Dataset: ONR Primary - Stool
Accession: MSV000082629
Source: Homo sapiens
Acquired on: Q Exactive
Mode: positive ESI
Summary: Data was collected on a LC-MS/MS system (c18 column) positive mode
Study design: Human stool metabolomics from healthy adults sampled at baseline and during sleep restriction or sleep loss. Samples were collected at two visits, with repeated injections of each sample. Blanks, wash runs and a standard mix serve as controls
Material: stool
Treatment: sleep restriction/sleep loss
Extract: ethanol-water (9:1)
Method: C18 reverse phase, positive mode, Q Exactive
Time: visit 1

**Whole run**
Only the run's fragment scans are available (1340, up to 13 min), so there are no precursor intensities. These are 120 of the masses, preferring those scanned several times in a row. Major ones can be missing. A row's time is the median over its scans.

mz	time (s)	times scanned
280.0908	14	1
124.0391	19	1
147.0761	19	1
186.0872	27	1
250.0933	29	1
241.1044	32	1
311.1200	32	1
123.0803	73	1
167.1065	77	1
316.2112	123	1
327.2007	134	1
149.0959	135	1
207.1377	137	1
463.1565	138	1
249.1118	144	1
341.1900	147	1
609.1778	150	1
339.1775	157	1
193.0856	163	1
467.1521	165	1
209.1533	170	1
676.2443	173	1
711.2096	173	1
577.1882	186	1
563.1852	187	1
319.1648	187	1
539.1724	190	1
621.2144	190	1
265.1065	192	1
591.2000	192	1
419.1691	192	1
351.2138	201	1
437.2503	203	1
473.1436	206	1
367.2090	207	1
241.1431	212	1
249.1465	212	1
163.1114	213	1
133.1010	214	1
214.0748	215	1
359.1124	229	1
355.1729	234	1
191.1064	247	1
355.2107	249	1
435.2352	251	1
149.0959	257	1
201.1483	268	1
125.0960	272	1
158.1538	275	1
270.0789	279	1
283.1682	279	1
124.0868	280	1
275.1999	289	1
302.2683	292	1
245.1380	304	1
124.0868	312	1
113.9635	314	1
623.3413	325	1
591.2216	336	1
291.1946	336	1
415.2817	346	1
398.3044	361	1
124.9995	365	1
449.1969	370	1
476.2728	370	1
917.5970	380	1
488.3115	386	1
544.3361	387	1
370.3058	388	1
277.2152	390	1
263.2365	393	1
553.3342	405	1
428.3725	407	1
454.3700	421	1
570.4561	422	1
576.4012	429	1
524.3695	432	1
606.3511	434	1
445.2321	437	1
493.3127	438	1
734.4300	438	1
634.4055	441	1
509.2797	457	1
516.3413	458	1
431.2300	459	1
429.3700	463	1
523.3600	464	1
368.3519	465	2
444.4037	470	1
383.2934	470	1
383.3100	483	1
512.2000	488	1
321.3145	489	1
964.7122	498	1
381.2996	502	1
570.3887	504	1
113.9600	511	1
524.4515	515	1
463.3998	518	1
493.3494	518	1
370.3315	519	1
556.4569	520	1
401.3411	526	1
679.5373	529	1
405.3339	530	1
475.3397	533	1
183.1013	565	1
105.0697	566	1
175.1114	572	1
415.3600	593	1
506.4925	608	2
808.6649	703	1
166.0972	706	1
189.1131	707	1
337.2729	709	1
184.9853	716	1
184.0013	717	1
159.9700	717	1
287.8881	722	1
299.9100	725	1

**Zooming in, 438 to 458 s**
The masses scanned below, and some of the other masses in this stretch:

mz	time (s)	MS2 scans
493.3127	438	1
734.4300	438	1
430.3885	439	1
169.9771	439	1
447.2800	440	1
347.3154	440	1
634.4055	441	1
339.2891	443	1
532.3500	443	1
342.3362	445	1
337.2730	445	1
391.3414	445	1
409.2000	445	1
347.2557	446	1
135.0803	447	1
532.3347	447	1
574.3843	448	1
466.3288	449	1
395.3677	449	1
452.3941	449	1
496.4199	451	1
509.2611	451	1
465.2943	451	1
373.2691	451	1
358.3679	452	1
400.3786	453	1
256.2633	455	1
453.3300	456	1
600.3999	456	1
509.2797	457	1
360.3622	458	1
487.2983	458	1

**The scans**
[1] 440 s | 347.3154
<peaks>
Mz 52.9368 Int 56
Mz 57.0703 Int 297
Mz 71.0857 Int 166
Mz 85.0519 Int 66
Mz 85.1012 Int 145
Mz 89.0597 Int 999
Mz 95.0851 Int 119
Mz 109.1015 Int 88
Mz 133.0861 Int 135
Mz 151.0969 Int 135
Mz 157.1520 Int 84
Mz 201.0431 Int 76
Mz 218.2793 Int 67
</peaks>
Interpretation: Tentatively 2-[2-(2-tetradecoxyethoxy)ethoxy]ethanol, CCCCCCCCCCCCCCOCCOCCOCCO or a related isomer (C20H42O4, [M+H]+). Confidence 0.52. Class: Organooxygen compounds.
Annotated peaks:
57.0703 = C4H9+
71.0857 = C5H11+
85.1012 = C6H13+
95.0851 = C7H11+
109.1015 = C8H13+
151.0969 = C6H15O4+ (C14H28 lost)
Possible structures for C20H42O4 [M+H]+ (probability):
40% 2-[2-(2-tetradecoxyethoxy)ethoxy]ethanol, CCCCCCCCCCCCCCOCCOCCOCCO
60% none of these

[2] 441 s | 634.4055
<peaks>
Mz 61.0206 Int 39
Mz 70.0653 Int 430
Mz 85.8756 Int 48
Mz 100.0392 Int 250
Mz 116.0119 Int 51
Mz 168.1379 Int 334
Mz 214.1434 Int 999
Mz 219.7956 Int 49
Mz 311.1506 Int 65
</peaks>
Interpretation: Small ions: 100.0392 C4H6NO2+, 70.0653 C4H8N+. Possible markers: 70.0653 (proline immonium). Formula candidates: C32H61NO9P+ 0.39. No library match.

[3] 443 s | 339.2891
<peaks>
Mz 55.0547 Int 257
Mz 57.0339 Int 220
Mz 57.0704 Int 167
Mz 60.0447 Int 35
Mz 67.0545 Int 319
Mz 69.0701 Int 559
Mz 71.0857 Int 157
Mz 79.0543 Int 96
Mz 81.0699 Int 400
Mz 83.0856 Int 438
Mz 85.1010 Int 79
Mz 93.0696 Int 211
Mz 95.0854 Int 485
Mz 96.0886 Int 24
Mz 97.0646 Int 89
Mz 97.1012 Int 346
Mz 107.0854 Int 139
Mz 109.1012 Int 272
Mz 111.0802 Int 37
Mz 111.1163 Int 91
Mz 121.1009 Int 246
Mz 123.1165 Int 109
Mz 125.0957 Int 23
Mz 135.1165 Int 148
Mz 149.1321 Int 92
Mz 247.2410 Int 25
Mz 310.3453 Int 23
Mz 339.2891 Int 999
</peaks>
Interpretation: C21H39O3+; most likely C21H40O4 as [M+H-H2O]+. No structure assigned. Confidence 0.98. Class: Glycerolipids.
Annotated peaks:
55.0547 = C4H7+
57.0339 = C3H5O+
57.0704 = C4H9+
67.0545 = C5H7+
69.0701 = C5H9+
71.0857 = C5H11+
79.0543 = C6H7+
81.0699 = C6H9+
83.0856 = C6H11+
85.1010 = C6H13+
93.0696 = C7H9+
95.0854 = C7H11+
97.0646 = C6H9O+
97.1012 = C7H13+
107.0854 = C8H11+
109.1012 = C8H13+
111.0802 = C7H11O+
111.1163 = C8H15+
121.1009 = C9H13+
123.1165 = C9H15+
125.0957 = C8H13O+
135.1165 = C10H15+
149.1321 = C11H17+ (C10H22O3 lost)
247.2410 = C18H31+ (C3H8O3 lost)
339.2891 = C21H39O3+ precursor

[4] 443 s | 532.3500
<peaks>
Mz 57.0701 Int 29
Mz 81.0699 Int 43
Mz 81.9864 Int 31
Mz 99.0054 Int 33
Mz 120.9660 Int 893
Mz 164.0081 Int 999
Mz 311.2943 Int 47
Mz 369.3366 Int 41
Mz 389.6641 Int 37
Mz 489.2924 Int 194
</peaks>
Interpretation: Likely CC(C)CCCC(C)C1CCC2C3CC=C4CC(OP(=O)(O)OCCN)CCC4(C)C3CCC12C (C29H52NO4P, [M+Na]+). Much of the strong signal is not assigned to this ion.

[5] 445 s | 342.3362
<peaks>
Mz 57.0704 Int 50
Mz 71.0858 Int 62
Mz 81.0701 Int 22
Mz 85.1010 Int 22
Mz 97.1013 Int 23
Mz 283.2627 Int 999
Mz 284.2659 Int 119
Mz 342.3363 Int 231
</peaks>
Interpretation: Likely hexadecanoylcholine, CCCCCCCCCCCCCCCC(=O)OCC[N+](C)(C)C or a close isomer (C21H44NO2, [M]+). Confidence 0.71.
Annotated peaks:
57.0704 = C4H9+
71.0858 = C5H11+
283.2627 = C18H35O2+ (C3H9N lost)
342.3363 = C21H44NO2+ precursor

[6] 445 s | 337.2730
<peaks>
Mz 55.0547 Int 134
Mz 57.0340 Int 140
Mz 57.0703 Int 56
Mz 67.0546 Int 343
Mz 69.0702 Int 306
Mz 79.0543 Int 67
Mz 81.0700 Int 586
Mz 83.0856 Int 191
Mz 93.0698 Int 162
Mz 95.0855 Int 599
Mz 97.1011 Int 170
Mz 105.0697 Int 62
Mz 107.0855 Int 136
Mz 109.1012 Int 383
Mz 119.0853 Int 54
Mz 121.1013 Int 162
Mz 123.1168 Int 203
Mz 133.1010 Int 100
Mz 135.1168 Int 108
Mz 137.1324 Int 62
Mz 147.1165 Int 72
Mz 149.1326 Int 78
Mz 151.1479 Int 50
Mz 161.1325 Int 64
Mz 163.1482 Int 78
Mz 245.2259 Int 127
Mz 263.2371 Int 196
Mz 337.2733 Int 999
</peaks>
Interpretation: The ion is C21H37O3+. Confidence 1.00.
Annotated peaks:
55.0547 = C4H7+
57.0340 = C3H5O+
57.0703 = C4H9+
67.0546 = C5H7+
69.0702 = C5H9+
79.0543 = C6H7+
81.0700 = C6H9+
83.0856 = C6H11+
93.0698 = C7H9+
95.0855 = C7H11+
97.1011 = C7H13+
105.0697 = C8H9+
107.0855 = C8H11+
109.1012 = C8H13+
119.0853 = C9H11+
121.1013 = C9H13+
123.1168 = C9H15+
133.1010 = C10H13+
135.1168 = C10H15+
137.1324 = C10H17+
147.1165 = C11H15+ (C10H22O3 lost)
149.1326 = C11H17+ (C10H20O3 lost)
151.1479 = C11H19+ (C10H18O3 lost)
161.1325 = C12H17+ (C9H20O3 lost)
163.1482 = C12H19+ (C9H18O3 lost)
245.2259 = C18H29+ (C3H8O3 lost)
263.2371 = C18H31O+ (C3H6O2 lost)
337.2733 = C21H37O3+ precursor

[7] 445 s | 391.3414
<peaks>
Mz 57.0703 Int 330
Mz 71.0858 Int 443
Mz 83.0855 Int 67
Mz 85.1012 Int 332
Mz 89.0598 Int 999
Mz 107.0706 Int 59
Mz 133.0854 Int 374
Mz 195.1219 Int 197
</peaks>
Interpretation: Tentatively 2-[2-[2-(2-tetradecoxyethoxy)ethoxy]ethoxy]ethanol, CCCCCCCCCCCCCCOCCOCCOCCOCCO or a related isomer (C22H46O5, [M+H]+). Confidence 0.65. Class: Organooxygen compounds.
Annotated peaks:
57.0703 = C4H9+
71.0858 = C5H11+
83.0855 = C6H11+
85.1012 = C6H13+
107.0706 = C4H11O3+
195.1219 = C8H19O5+ (C14H28 lost)

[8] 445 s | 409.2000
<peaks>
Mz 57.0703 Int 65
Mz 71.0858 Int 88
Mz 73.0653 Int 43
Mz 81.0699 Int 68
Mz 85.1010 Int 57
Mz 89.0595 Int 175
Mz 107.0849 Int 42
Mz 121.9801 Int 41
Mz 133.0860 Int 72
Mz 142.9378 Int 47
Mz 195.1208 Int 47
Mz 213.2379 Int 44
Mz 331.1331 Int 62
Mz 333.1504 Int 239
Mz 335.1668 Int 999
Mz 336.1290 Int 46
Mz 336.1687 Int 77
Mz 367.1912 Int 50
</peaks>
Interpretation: Small ions: 133.0860 C6H13O3+, 89.0595 C4H9O2+, 85.1010 C6H13+, 81.0699 C6H9+, 71.0858 C5H11+, 57.0703 C4H9+. Possible markers: 89.0595 (polyethylene glycol unit). No confident formula. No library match.

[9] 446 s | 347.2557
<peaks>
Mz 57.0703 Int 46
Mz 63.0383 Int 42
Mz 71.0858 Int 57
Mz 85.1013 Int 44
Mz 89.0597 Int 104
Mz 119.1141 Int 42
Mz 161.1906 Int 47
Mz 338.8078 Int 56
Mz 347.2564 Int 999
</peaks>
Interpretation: The ion is C20H36NaO3+. This ion alone may not settle the call. Confidence 0.94.
Annotated peaks:
57.0703 = C4H9+
71.0858 = C5H11+
85.1013 = C6H13+
347.2564 = C20H36NaO3+ precursor

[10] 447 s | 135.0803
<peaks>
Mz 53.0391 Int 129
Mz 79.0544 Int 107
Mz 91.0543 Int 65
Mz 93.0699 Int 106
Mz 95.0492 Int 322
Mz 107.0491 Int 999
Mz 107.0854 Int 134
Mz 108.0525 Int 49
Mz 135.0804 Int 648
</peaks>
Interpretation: The ion is C9H11O+. Confidence 1.00. Class: Phenol ethers.
Annotated peaks:
53.0391 = C4H5+ (C5H6O lost)
79.0544 = C6H7+ (C3H4O lost)
91.0543 = C7H7+ (C2H4O lost)
93.0699 = C7H9+ (C2H2O lost)
95.0492 = C6H7O+ (C3H4 lost)
107.0491 = C7H7O+ (C2H4 lost)
107.0854 = C8H11+ (CO lost)
135.0804 = C9H11O+ precursor

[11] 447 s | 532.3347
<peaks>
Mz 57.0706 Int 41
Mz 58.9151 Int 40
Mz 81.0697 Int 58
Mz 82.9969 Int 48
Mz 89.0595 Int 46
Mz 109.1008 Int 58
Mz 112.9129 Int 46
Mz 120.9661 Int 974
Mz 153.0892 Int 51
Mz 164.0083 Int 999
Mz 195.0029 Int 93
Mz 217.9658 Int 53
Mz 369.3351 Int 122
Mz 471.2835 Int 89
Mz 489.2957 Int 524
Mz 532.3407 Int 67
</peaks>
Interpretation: [M+Na]+ of PE O-20:0, C25H52NO7P. Confidence 0.91.
Annotated peaks:
57.0706 = C4H9+
81.0697 = C6H9+
109.1008 = C8H13+
153.0892 = C7H14NaO2+
164.0083 = C2H8NNaO4P+
195.0029 = C3H9NaO6P+
369.3351 = C23H45O3+ (C2H7NNaO4P lost)
471.2835 = C23H45NaO6P+ (C2H7NO lost)
489.2957 = C23H47NaO7P+ (C2H5N lost)
532.3407 = C25H52NNaO7P+ precursor

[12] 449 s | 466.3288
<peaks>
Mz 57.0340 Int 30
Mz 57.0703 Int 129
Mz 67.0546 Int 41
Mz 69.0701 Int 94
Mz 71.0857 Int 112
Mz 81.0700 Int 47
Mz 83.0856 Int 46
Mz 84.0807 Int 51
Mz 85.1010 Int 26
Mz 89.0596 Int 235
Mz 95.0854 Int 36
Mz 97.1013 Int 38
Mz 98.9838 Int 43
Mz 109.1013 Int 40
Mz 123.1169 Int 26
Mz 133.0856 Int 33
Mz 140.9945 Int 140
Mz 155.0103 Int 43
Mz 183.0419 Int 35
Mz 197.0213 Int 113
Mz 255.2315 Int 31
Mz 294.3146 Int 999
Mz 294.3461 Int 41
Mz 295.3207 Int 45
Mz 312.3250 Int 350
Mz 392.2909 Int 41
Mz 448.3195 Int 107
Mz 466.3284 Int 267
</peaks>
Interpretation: C23H49NO6P+; most likely C23H48NO6P as [M+H]+. No structure assigned. Confidence 0.94. Class: Glycerophospholipids.
Annotated peaks:
57.0703 = C4H9+
67.0546 = C5H7+
69.0701 = C5H9+
71.0857 = C5H11+
81.0700 = C6H9+
83.0856 = C6H11+
84.0807 = C5H10N+
98.9838 = H4O4P+
109.1013 = C8H13+
140.9945 = C2H6O5P+
155.0103 = C3H8O5P+
197.0213 = C5H10O6P+
294.3146 = C20H40N+ (C3H9O6P lost)
312.3250 = C20H42NO+ (C3H7O5P lost)
392.2909 = C20H43NO4P+ (C3H6O2 lost)
448.3195 = C23H47NO5P+ (H2O lost)
466.3284 = C23H49NO6P+ precursor

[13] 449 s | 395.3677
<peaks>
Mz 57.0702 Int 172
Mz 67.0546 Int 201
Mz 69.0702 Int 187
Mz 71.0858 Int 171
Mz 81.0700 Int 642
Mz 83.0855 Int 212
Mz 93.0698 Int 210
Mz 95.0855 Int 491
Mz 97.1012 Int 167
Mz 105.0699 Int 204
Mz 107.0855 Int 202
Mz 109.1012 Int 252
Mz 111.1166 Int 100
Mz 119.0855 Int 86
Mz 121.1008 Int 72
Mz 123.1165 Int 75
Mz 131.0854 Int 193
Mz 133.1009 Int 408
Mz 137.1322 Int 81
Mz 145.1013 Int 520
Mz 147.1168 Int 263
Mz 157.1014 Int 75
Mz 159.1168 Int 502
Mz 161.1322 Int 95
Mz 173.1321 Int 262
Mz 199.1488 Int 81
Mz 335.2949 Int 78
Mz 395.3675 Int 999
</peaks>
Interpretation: C29H47+; most likely C29H50O2 as [M+H-2H2O]+. No structure assigned. Confidence 0.86. Class: Steroids and steroid derivatives.
Annotated peaks:
57.0702 = C4H9+
67.0546 = C5H7+
69.0702 = C5H9+
71.0858 = C5H11+
81.0700 = C6H9+
83.0855 = C6H11+
93.0698 = C7H9+
95.0855 = C7H11+
97.1012 = C7H13+
105.0699 = C8H9+
107.0855 = C8H11+
109.1012 = C8H13+
111.1166 = C8H15+
119.0855 = C9H11+
121.1008 = C9H13+
123.1165 = C9H15+
131.0854 = C10H11+
133.1009 = C10H13+
137.1322 = C10H17+
145.1013 = C11H13+
147.1168 = C11H15+
157.1014 = C12H13+
159.1168 = C12H15+
161.1322 = C12H17+
173.1321 = C13H17+
199.1488 = C15H19+ (C14H28 lost)
395.3675 = C29H47+ precursor

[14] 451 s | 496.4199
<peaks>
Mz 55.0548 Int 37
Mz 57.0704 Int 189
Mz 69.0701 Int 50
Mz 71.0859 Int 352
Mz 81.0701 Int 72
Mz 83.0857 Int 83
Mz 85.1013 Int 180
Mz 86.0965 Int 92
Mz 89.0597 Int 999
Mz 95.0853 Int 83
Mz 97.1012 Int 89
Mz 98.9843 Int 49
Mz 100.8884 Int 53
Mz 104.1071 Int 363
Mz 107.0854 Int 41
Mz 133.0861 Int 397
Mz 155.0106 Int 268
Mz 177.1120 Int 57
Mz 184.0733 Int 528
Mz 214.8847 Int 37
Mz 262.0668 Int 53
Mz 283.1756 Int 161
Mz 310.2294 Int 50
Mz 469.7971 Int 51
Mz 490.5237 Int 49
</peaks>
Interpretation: Small ions: 133.0861 C6H13O3+, 104.1071 C5H14NO+, 97.1012 C7H13+, 95.0853 C7H11+, 89.0597 C4H9O2+, 86.0965 C5H12N+, 85.1013 C6H13+, 83.0857 C6H11+, 81.0701 C6H9+, 71.0859 C5H11+, 57.0704 C4H9+. Possible markers: 133.0861 (polyethylene glycol unit), 104.1071 (choline), 89.0597 (polyethylene glycol unit). No confident formula. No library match.

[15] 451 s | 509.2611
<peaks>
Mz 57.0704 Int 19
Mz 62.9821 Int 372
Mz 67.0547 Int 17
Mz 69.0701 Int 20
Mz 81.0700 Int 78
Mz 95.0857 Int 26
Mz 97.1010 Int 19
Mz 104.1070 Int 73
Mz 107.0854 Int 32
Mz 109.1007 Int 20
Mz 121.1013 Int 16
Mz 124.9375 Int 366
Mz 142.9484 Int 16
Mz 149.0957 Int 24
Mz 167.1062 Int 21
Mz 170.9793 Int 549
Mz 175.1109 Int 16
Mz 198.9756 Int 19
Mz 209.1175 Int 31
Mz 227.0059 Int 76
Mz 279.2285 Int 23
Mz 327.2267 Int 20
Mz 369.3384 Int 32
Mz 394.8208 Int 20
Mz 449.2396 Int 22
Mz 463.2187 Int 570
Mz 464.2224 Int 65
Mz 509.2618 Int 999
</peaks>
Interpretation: Precursor loses C2H6O to 463.2187. Small ions: 107.0854 C8H11+, 104.1070 C5H14NO+, 81.0700 C6H9+. No confident formula. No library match.

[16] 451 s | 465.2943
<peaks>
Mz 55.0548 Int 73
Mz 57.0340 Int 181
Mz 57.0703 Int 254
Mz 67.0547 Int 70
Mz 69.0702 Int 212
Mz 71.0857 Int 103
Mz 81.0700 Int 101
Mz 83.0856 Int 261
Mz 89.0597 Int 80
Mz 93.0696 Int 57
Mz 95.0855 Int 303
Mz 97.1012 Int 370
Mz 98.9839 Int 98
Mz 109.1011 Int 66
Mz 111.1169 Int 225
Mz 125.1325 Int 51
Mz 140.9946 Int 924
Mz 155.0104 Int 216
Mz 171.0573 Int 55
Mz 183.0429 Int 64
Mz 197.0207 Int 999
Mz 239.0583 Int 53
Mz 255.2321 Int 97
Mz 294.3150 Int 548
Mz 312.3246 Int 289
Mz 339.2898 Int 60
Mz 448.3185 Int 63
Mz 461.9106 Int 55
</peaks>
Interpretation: Small ions: 125.1325 C9H17+, 111.1169 C8H15+, 109.1011 C8H13+, 97.1012 C7H13+, 95.0855 C7H11+, 93.0696 C7H9+, 89.0597 C4H9O2+, 83.0856 C6H11+, 81.0700 C6H9+, 71.0857 C5H11+, 69.0702 C5H9+, 67.0547 C5H7+, 57.0703 C4H9+, 57.0340 C3H5O+, 55.0548 C4H7+. No confident formula. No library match.

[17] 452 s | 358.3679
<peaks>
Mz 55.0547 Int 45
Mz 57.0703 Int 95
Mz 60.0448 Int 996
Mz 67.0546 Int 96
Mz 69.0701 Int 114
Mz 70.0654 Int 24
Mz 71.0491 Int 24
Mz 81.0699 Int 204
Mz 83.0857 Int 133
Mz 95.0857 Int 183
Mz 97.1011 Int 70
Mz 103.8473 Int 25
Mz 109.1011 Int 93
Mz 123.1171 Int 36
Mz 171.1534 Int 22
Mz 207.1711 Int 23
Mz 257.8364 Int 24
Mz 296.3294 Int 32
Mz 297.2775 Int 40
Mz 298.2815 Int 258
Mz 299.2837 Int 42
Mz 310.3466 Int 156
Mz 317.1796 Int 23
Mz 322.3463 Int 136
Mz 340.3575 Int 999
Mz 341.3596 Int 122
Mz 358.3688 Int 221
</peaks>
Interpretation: C22H48NO2+; most likely C22H47NO2 as [M+H]+. No structure assigned. Confidence 0.99.
Annotated peaks:
55.0547 = C4H7+
57.0703 = C4H9+
60.0448 = C2H6NO+
67.0546 = C5H7+
69.0701 = C5H9+
81.0699 = C6H9+
83.0857 = C6H11+
95.0857 = C7H11+
97.1011 = C7H13+
109.1011 = C8H13+
310.3466 = C21H44N+ (CH4O2 lost)
322.3463 = C22H44N+ (2 H2O lost)
340.3575 = C22H46NO+ (H2O lost)
358.3688 = C22H48NO2+ precursor

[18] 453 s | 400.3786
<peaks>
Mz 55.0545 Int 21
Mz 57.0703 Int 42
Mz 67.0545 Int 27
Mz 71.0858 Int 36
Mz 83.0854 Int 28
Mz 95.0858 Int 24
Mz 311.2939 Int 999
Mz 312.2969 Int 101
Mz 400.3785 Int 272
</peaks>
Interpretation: C24H50NO3+; most likely C24H50NO3 as [M]+. No structure assigned. Confidence 0.82.
Annotated peaks:
57.0703 = C4H9+
311.2939 = C20H39O2+ (C4H11NO lost)
400.3785 = C24H50NO3+ precursor
Possible structures for C24H50NO3 [M]+ (probability):
49% 2-hydroxyethyl-dimethyl-(2-octadecanoyloxyethyl)azanium, CCCCCCCCCCCCCCCCCC(=O)OCC[N+](C)(C)CCO
51% none of these

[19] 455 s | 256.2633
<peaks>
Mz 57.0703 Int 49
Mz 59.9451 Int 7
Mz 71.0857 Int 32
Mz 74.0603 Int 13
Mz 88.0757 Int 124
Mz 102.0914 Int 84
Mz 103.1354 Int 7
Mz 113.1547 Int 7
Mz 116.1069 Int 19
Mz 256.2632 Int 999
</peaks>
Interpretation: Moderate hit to Palmitamide, CCCCCCCCCCCCCCCC(N)=O; C16H33NO as [M+H]+. The formula is firmer than the structure. Branching and double-bond position are not determined by this spectrum. Belongs to Lipids and lipid-like molecules > Fatty Acyls.
Annotated peaks:
57.0703 = C4H9+ (C12H25NO lost)
71.0857 = C5H11+ (C11H23NO lost)
74.0603 = C3H8NO+ (C13H26 lost)
88.0757 = C4H10NO+ (C12H24 lost)
102.0914 = C5H12NO+ (C11H22 lost)
116.1069 = C6H14NO+ (C10H20 lost)
256.2632 = C16H34NO+ precursor

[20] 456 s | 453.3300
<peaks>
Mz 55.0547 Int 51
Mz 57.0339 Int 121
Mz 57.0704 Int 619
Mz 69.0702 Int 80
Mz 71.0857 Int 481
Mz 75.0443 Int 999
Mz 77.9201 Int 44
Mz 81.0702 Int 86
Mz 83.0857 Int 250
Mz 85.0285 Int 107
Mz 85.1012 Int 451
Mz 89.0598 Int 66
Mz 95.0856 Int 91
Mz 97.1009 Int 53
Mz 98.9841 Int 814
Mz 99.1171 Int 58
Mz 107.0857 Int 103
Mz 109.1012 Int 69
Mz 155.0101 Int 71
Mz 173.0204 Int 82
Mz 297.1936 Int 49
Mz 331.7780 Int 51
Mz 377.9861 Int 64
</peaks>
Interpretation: Small ions: 109.1012 C8H13+, 107.0857 C8H11+, 99.1171 C7H15+, 97.1009 C7H13+, 95.0856 C7H11+, 89.0598 C4H9O2+, 85.1012 C6H13+, 85.0285 C4H5O2+, 83.0857 C6H11+, 81.0702 C6H9+, 75.0443 C3H7O2+, 71.0857 C5H11+, 69.0702 C5H9+, 57.0704 C4H9+, 57.0339 C3H5O+, 55.0547 C4H7+. No confident formula. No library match.

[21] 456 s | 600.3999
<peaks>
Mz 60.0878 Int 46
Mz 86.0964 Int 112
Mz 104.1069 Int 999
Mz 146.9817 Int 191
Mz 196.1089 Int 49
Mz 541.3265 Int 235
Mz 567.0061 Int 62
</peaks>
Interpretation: C30H60NNaO7P+; most likely C30H60NO7P as [M+Na]+. No structure assigned. Confidence 0.98.
Annotated peaks:
86.0964 = C5H12N+
104.1069 = C5H14NO+
146.9817 = C2H5NaO4P+
541.3265 = C27H51NaO7P+ (C3H9N lost)

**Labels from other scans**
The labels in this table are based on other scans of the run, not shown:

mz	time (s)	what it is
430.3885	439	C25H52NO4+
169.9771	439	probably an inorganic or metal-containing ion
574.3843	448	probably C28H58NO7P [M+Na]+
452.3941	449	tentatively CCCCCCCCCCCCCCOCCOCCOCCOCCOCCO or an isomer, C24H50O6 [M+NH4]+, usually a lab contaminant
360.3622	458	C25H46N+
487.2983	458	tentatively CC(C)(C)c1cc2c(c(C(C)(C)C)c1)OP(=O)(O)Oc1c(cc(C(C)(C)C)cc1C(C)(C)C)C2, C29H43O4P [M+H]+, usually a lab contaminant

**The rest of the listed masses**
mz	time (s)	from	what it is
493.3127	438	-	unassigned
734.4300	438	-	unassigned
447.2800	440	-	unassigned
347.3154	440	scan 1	tentatively 2-[2-(2-tetradecoxyethoxy)ethoxy]ethanol or an isomer, C20H42O4 [M+H]+, usually a lab contaminant
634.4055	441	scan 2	unassigned
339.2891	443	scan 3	probably C21H40O4 [M+H-H2O]+
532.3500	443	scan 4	likely CC(C)CCCC(C)C1CCC2C3CC=C4CC(OP(=O)(O)OCCN)CCC4(C)C3CCC12C, C29H52NO4P [M+Na]+ (the spectrum may be mixed)
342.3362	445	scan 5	likely hexadecanoylcholine or an isomer, C21H44NO2 [M]+
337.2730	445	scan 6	C21H37O3+
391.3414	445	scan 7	tentatively 2-[2-[2-(2-tetradecoxyethoxy)ethoxy]ethoxy]ethanol or an isomer, C22H46O5 [M+H]+, usually a lab contaminant
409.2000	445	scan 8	unassigned
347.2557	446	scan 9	probably C20H36NaO3+
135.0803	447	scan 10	C9H11O+
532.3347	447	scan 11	PE O-20:0, C25H52NO7P [M+Na]+
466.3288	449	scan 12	probably C23H48NO6P [M+H]+
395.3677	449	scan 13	probably C29H50O2 [M+H-2H2O]+
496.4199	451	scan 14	unassigned
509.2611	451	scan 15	unassigned
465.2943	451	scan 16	unassigned
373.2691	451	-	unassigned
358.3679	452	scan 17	probably C22H47NO2 [M+H]+
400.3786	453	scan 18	probably C24H50NO3 [M]+
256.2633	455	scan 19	tentatively Palmitamide or an isomer, C16H33NO [M+H]+, usually a lab contaminant
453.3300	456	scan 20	unassigned
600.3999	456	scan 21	probably C30H60NO7P [M+Na]+
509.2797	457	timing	probably [M+Na]+ of the molecule that gives 487.2983 (C29H43O4P), usually a lab contaminant

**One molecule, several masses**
- At 458 s, 2 masses probably come from one molecule, tentatively CC(C)(C)c1cc2c(c(C(C)(C)C)c1)OP(=O)(O)Oc1c(cc(C(C)(C)C)cc1C(C)(C)C)C2 (C29H43O4P), usually a lab contaminant: 487.2983 [M+H]+ and 509.2797 [M+Na]+.